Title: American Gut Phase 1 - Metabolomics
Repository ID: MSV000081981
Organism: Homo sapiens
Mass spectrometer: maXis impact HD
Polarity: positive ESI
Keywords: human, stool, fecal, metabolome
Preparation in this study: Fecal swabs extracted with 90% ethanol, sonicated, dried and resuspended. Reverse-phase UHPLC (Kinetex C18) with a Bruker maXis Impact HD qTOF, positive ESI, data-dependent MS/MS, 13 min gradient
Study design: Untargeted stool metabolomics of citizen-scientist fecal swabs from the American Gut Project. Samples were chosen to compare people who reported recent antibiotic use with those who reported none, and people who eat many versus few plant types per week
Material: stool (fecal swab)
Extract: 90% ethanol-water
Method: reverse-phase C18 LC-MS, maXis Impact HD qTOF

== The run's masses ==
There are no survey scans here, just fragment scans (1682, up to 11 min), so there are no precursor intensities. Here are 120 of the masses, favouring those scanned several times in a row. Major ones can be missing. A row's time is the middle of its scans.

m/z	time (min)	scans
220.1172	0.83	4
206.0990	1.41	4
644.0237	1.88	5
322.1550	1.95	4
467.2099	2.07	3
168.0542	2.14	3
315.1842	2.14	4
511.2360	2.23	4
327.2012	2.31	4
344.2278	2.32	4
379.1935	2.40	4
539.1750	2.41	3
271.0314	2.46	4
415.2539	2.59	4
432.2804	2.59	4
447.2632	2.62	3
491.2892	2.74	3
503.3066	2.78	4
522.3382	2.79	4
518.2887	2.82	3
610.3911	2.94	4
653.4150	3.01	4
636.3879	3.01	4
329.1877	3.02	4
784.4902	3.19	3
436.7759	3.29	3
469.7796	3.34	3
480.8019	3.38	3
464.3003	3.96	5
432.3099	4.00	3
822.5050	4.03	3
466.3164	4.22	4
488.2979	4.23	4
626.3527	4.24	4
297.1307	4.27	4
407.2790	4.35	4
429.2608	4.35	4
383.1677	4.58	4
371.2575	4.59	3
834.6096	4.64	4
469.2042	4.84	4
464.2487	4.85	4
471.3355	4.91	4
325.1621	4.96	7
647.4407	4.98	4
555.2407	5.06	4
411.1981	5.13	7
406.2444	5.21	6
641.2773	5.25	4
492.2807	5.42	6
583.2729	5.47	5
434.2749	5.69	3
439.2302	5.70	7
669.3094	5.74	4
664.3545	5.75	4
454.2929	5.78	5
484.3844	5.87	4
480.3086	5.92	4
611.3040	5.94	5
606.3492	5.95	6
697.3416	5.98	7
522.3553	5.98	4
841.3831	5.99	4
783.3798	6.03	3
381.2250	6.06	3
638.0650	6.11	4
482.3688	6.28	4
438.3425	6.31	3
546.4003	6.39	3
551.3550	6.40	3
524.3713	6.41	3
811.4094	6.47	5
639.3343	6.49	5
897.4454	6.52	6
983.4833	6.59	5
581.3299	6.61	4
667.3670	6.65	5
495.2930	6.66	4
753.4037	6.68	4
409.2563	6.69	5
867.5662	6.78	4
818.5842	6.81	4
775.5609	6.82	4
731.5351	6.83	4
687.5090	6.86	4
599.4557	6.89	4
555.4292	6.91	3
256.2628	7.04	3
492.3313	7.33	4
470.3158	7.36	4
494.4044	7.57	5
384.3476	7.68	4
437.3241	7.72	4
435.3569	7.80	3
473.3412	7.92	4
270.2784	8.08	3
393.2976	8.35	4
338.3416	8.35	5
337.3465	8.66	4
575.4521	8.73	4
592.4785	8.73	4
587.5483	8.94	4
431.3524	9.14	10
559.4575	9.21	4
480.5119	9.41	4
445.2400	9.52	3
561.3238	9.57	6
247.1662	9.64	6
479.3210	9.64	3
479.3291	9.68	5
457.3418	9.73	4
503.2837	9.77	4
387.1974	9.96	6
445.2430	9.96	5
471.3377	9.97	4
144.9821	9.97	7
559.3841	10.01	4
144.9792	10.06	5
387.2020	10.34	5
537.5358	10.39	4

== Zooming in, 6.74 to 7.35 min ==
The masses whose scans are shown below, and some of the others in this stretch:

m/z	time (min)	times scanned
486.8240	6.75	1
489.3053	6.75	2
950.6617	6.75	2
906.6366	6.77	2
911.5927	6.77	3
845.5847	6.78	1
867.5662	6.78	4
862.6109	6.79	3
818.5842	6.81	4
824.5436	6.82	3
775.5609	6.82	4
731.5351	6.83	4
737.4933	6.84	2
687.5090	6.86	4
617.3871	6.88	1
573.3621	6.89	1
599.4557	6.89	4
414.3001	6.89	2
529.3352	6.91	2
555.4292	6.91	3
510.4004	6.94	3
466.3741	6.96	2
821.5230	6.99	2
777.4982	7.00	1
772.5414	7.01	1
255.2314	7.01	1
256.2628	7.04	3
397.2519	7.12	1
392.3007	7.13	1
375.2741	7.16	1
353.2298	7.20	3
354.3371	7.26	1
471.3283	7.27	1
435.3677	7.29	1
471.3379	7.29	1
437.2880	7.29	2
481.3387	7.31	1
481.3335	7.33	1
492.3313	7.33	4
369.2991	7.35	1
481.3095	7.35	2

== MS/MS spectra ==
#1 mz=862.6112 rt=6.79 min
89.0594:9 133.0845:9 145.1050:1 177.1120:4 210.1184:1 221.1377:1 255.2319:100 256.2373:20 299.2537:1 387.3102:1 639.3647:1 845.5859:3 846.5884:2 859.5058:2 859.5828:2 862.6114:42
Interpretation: [M+NH4]+ of C42H84O16; probably CCCCCCCCCCCCCC(=O)OCCOCCOCCOCCOCCOCCOCCOCCOCCOCCOCCOCCOCCOCCO or a near isomer. Confidence 0.78.
Peak formulas, by exact mass: 862.6114 C42H88NO16+ precursor | 255.2319 C16H31O2+ | 89.0594 C4H9O2+

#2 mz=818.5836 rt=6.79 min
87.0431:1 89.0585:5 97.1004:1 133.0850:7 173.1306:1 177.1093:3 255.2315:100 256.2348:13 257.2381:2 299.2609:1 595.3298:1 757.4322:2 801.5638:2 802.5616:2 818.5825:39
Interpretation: [M+NH4]+ of C40H80O15; probably CCCCCCCCCCCCCC(=O)OCCOCCOCCOCCOCCOCCOCCOCCOCCOCCOCCOCCOCCO or a near isomer. Confidence 0.78. Class: Fatty Acyls.
Peak formulas, by exact mass: 818.5825 C40H84NO15+ precursor | 255.2315 C16H31O2+ | 133.0850 C6H13O3+

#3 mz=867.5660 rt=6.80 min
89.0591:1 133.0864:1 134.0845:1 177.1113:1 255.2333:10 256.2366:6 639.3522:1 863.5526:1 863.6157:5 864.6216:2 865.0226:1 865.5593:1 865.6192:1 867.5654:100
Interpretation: Elutes with scan 1, and the two masses fit one molecule, C42H84O16, as [M+NH4]+ there and [M+Na]+ here. So this ion is probably C42H84NaO16+.

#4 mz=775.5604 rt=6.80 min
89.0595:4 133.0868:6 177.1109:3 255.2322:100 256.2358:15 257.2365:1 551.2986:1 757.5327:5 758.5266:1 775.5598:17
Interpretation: Ion formula probably C39H81O14+. What was isolated is the M+2 isotope of that ion. Confidence 0.67.

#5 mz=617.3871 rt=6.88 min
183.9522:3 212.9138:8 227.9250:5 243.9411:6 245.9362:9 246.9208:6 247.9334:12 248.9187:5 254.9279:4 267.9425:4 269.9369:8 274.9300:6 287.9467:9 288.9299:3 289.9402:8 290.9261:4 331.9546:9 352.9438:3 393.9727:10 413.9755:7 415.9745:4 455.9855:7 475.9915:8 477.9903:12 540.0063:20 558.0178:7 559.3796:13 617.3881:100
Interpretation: Ion formula probably C30H58NaO11+. A better scan would help confirm this.

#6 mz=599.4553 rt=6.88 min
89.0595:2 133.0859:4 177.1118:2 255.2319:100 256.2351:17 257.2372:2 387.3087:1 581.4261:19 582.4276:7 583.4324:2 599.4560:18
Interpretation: Ion formula probably C31H65O10+. What was isolated is the M+2 isotope of that ion. Confidence 0.60.

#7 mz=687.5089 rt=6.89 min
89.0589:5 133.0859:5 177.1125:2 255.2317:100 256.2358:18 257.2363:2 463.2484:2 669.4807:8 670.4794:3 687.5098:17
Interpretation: Likely formula C35H72O12 ([M+H]+, ion C35H73O12+). What was isolated is the M+2 isotope of that ion. Confidence 0.70.

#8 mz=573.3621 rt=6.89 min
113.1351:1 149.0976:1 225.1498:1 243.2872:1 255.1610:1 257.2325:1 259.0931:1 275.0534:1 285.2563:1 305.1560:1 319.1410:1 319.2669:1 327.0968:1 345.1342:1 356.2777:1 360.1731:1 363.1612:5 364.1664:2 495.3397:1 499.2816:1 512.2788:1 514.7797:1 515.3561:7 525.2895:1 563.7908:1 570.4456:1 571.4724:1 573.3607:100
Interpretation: Likely formula C28H54O10 ([M+Na]+, ion C28H54NaO10+). A better scan would help confirm this. Confidence 0.86.
Peak formulas, by exact mass: 573.3607 C28H54NaO10+ precursor | 363.1612 C14H28NaO9+ | 305.1560 C12H26NaO7+
Ranked candidates for C28H54O10 [M+Na]+: CCCCCCCCCCCCCC(=O)OCCOCCOCCOCCOCCOCCOCC(=O)O (in silico) 0.18 | something else 0.82

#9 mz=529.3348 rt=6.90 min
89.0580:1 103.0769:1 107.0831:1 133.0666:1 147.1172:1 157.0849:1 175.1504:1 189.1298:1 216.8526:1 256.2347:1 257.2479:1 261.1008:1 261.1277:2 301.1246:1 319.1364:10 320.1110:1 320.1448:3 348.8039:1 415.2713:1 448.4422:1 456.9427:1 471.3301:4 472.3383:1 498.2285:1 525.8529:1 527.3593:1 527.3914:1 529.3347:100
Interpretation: Ion formula probably C26H50NaO9+. A better scan would help confirm this. Confidence 0.69.
Peak formulas, by exact mass: 529.3347 C26H50NaO9+ precursor | 301.1246 C12H22NaO7+ | 257.2479 C16H33O2+ | 157.0849 C8H13O3+ | 147.1172 C11H15+

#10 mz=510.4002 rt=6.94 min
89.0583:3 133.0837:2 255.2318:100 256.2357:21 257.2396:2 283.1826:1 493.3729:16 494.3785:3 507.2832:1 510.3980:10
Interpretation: [M+NH4]+ of C26H52O8; a weak lead is CCCCCCCCCCCCCC(=O)OCCOCCOCCOCCOCCOCCO or something close to it. Confidence 0.60. Class: Fatty Acyls.
Peak formulas, by exact mass: 510.3980 C26H56NO8+ precursor | 493.3729 C26H53O8+ (NH3 lost) | 255.2318 C16H31O2+

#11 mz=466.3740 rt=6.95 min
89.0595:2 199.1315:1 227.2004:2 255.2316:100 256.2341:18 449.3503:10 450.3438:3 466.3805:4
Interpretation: [M+NH4]+ of C24H48O7; a weak lead is CCCCCCCCCCCCCC(=O)OCCOCCOCCOCCOCCO or something close to it. Confidence 0.67. Class: Fatty Acyls.
Peak formulas, by exact mass: 255.2316 C16H31O2+

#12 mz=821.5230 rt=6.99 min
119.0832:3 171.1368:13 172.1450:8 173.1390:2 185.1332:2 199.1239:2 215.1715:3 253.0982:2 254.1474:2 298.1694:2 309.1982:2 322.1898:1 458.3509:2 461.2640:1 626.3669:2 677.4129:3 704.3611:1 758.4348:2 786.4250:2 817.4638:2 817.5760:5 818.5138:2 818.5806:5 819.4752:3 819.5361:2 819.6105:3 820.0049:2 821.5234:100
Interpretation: Ion formula probably C40H78NaO15+. A better scan would help confirm this.

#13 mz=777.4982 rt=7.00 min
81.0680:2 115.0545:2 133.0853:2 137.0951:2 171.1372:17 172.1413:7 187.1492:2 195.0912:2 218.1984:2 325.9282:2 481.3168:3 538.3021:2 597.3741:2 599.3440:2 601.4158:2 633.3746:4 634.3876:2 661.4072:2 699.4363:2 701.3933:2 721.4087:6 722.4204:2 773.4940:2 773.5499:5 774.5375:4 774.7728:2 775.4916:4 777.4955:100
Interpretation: Ion formula probably C38H74NaO14+. A better scan would help confirm this.

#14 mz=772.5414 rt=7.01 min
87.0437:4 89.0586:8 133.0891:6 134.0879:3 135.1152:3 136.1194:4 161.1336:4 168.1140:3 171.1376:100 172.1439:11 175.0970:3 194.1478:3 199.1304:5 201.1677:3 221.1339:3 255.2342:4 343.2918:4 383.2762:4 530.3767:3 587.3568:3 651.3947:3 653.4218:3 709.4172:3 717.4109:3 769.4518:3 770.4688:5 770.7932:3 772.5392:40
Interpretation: Ion formula probably C38H78NO14+. Confidence 0.58.
Peak formulas, by exact mass: 772.5392 C38H78NO14+ precursor | 383.2762 C22H39O5+ | 171.1376 C10H19O2+ | 89.0586 C4H9O2+ | 87.0437 C4H7O2+

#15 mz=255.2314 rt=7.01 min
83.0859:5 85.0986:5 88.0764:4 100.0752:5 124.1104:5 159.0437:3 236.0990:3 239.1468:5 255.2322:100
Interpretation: Likely formula C16H30O2 ([M+H]+, ion C16H31O2+).

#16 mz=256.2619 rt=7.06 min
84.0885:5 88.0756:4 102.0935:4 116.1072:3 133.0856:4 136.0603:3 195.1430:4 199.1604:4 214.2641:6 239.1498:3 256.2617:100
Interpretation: Composition C16H34NO+; not identified further. A better scan would help confirm this.

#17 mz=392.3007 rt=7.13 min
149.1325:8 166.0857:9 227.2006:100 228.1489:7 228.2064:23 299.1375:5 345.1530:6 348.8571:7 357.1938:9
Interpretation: Ion formula probably C20H42NO6+. Confidence 0.57.
Peak formulas, by exact mass: 227.2006 C14H27O2+ | 166.0857 C9H12NO2+ | 149.1325 C11H17+
Ranked candidates for C20H38O6 [M+NH4]+: CC(CCCCCCCCC(=O)CCCO)OC1OC(C)C(O)CC1O 0.20 | ascr#24, CC(CCCCCCCCCCCC(=O)O)OC1OC(C)C(O)CC1O 0.07 | oscr#24, CC1OC(OCCCCCCCCCCCCCC(=O)O)C(O)CC1O 0.03 | something else 0.70

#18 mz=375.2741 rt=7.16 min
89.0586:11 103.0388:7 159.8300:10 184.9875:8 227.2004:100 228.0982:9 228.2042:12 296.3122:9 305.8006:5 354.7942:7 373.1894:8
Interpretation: Ion formula probably C20H39O6+. Confidence 0.51.
Peak formulas, by exact mass: 227.2004 C14H27O2+ | 103.0388 C4H7O3+ | 89.0586 C4H9O2+
Ranked candidates for C20H38O6 [M+H]+: 2-[2-(3-methoxy-3-oxopropoxy)ethoxy]ethyl dodecanoate, CCCCCCCCCCCC(=O)OCCOCCOCCC(=O)OC 0.27 | 2-[2-(2-acetyloxyethoxy)ethoxy]ethyl dodecanoate, CCCCCCCCCCCC(=O)OCCOCCOCCOC(C)=O 0.03 | something else 0.70

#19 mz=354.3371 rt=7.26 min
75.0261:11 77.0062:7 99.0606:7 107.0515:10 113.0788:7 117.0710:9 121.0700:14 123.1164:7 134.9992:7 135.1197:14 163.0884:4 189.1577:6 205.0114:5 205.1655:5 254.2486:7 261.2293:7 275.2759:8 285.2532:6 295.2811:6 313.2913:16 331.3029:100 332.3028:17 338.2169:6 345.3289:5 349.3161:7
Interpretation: Ion formula probably C22H44NO2+. Some main peaks are unassigned, so the spectrum may be mixed.

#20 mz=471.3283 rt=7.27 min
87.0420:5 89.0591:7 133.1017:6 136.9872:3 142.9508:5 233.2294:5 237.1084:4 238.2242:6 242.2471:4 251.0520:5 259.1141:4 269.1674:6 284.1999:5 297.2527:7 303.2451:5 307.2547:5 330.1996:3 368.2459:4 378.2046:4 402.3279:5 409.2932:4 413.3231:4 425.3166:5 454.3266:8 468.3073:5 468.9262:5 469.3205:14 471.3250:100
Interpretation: Ion formula probably C24H48NaO7+. This ion alone may not settle the call.

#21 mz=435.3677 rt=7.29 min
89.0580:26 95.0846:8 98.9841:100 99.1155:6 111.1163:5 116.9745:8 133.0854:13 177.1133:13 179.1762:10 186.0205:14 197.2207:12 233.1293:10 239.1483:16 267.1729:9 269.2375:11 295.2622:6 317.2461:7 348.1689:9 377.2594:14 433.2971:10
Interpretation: Ion formula probably C24H51O6+. Some main peaks are unassigned, so the spectrum may be mixed.

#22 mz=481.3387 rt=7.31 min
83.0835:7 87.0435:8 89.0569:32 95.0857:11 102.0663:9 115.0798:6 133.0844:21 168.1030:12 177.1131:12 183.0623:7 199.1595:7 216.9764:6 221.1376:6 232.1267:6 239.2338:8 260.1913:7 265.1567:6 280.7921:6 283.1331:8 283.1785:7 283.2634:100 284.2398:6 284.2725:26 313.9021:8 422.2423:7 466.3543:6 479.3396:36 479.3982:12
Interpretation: Low-mass fragments fit 95.0857 C7H11+, 87.0435 C4H7O2+.

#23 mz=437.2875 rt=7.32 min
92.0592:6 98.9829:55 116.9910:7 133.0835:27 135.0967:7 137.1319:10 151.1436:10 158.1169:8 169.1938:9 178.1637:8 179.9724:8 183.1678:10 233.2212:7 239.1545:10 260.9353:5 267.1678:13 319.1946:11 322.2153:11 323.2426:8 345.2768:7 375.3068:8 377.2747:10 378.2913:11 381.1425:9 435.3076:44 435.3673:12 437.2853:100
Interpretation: Ion formula probably C23H42NaO6+. A better scan would help confirm this.

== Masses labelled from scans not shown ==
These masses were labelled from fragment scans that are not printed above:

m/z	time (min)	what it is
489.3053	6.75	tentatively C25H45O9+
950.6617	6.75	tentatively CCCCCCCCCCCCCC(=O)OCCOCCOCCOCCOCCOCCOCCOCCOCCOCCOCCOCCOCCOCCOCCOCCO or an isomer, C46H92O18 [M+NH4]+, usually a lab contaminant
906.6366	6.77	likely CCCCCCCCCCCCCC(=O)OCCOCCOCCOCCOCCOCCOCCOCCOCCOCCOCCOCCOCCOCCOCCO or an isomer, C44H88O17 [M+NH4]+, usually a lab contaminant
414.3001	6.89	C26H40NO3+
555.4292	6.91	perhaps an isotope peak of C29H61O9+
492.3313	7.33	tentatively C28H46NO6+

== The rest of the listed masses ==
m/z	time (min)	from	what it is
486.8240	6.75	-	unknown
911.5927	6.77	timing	probably [M+Na]+ of the molecule that gives 906.6366 (C44H88O17), usually a lab contaminant
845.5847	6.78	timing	probably [M+H]+ of the molecule that gives 862.6109 (C42H84O16), usually a lab contaminant
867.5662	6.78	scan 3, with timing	probably [M+Na]+ of the molecule that gives 862.6109 (C42H84O16), usually a lab contaminant
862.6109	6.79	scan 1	likely CCCCCCCCCCCCCC(=O)OCCOCCOCCOCCOCCOCCOCCOCCOCCOCCOCCOCCOCCOCCO or an isomer, C42H84O16 [M+NH4]+, usually a lab contaminant
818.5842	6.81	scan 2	likely CCCCCCCCCCCCCC(=O)OCCOCCOCCOCCOCCOCCOCCOCCOCCOCCOCCOCCOCCO or an isomer, C40H80O15 [M+NH4]+, usually a lab contaminant
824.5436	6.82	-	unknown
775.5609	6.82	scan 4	perhaps an isotope peak of C39H81O14+
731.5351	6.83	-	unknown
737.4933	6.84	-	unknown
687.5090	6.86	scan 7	perhaps an isotope peak of C35H73O12+
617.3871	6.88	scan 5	tentatively C30H58NaO11+
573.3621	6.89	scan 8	probably C28H54O10 [M+Na]+
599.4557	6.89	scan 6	perhaps an isotope peak of C31H65O10+
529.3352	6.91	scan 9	tentatively C26H50NaO9+
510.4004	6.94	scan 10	tentatively CCCCCCCCCCCCCC(=O)OCCOCCOCCOCCOCCOCCO or an isomer, C26H52O8 [M+NH4]+, usually a lab contaminant
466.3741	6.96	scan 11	tentatively CCCCCCCCCCCCCC(=O)OCCOCCOCCOCCOCCO or an isomer, C24H48O7 [M+NH4]+, usually a lab contaminant
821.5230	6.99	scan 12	tentatively C40H78NaO15+
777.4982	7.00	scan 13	tentatively C38H74NaO14+
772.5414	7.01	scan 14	tentatively C38H78NO14+
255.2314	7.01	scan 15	probably C16H30O2 [M+H]+
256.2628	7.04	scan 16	probably C16H34NO+
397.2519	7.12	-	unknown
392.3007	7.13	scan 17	tentatively C20H42NO6+
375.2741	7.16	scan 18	tentatively C20H39O6+
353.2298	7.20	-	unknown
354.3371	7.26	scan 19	tentatively C22H44NO2+ (the spectrum may be mixed)
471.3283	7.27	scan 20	tentatively C24H48NaO7+
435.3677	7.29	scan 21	tentatively C24H51O6+ (the spectrum may be mixed)
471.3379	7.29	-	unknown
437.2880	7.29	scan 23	tentatively C23H42NaO6+
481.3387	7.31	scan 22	unknown
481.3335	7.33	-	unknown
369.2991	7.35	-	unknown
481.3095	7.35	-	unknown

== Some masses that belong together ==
- At 6.77 min, 2 masses probably come from one molecule, likely CCCCCCCCCCCCCC(=O)OCCOCCOCCOCCOCCOCCOCCOCCOCCOCCOCCOCCOCCOCCOCCO or an isomer (C44H88O17), usually a lab contaminant: 906.6366 [M+NH4]+ and 911.5927 [M+Na]+.
- At 6.79 min, 3 masses probably come from one molecule, likely CCCCCCCCCCCCCC(=O)OCCOCCOCCOCCOCCOCCOCCOCCOCCOCCOCCOCCOCCOCCO or an isomer (C42H84O16), usually a lab contaminant: 862.6109 [M+NH4]+, 845.5847 [M+H]+ and 867.5662 [M+Na]+.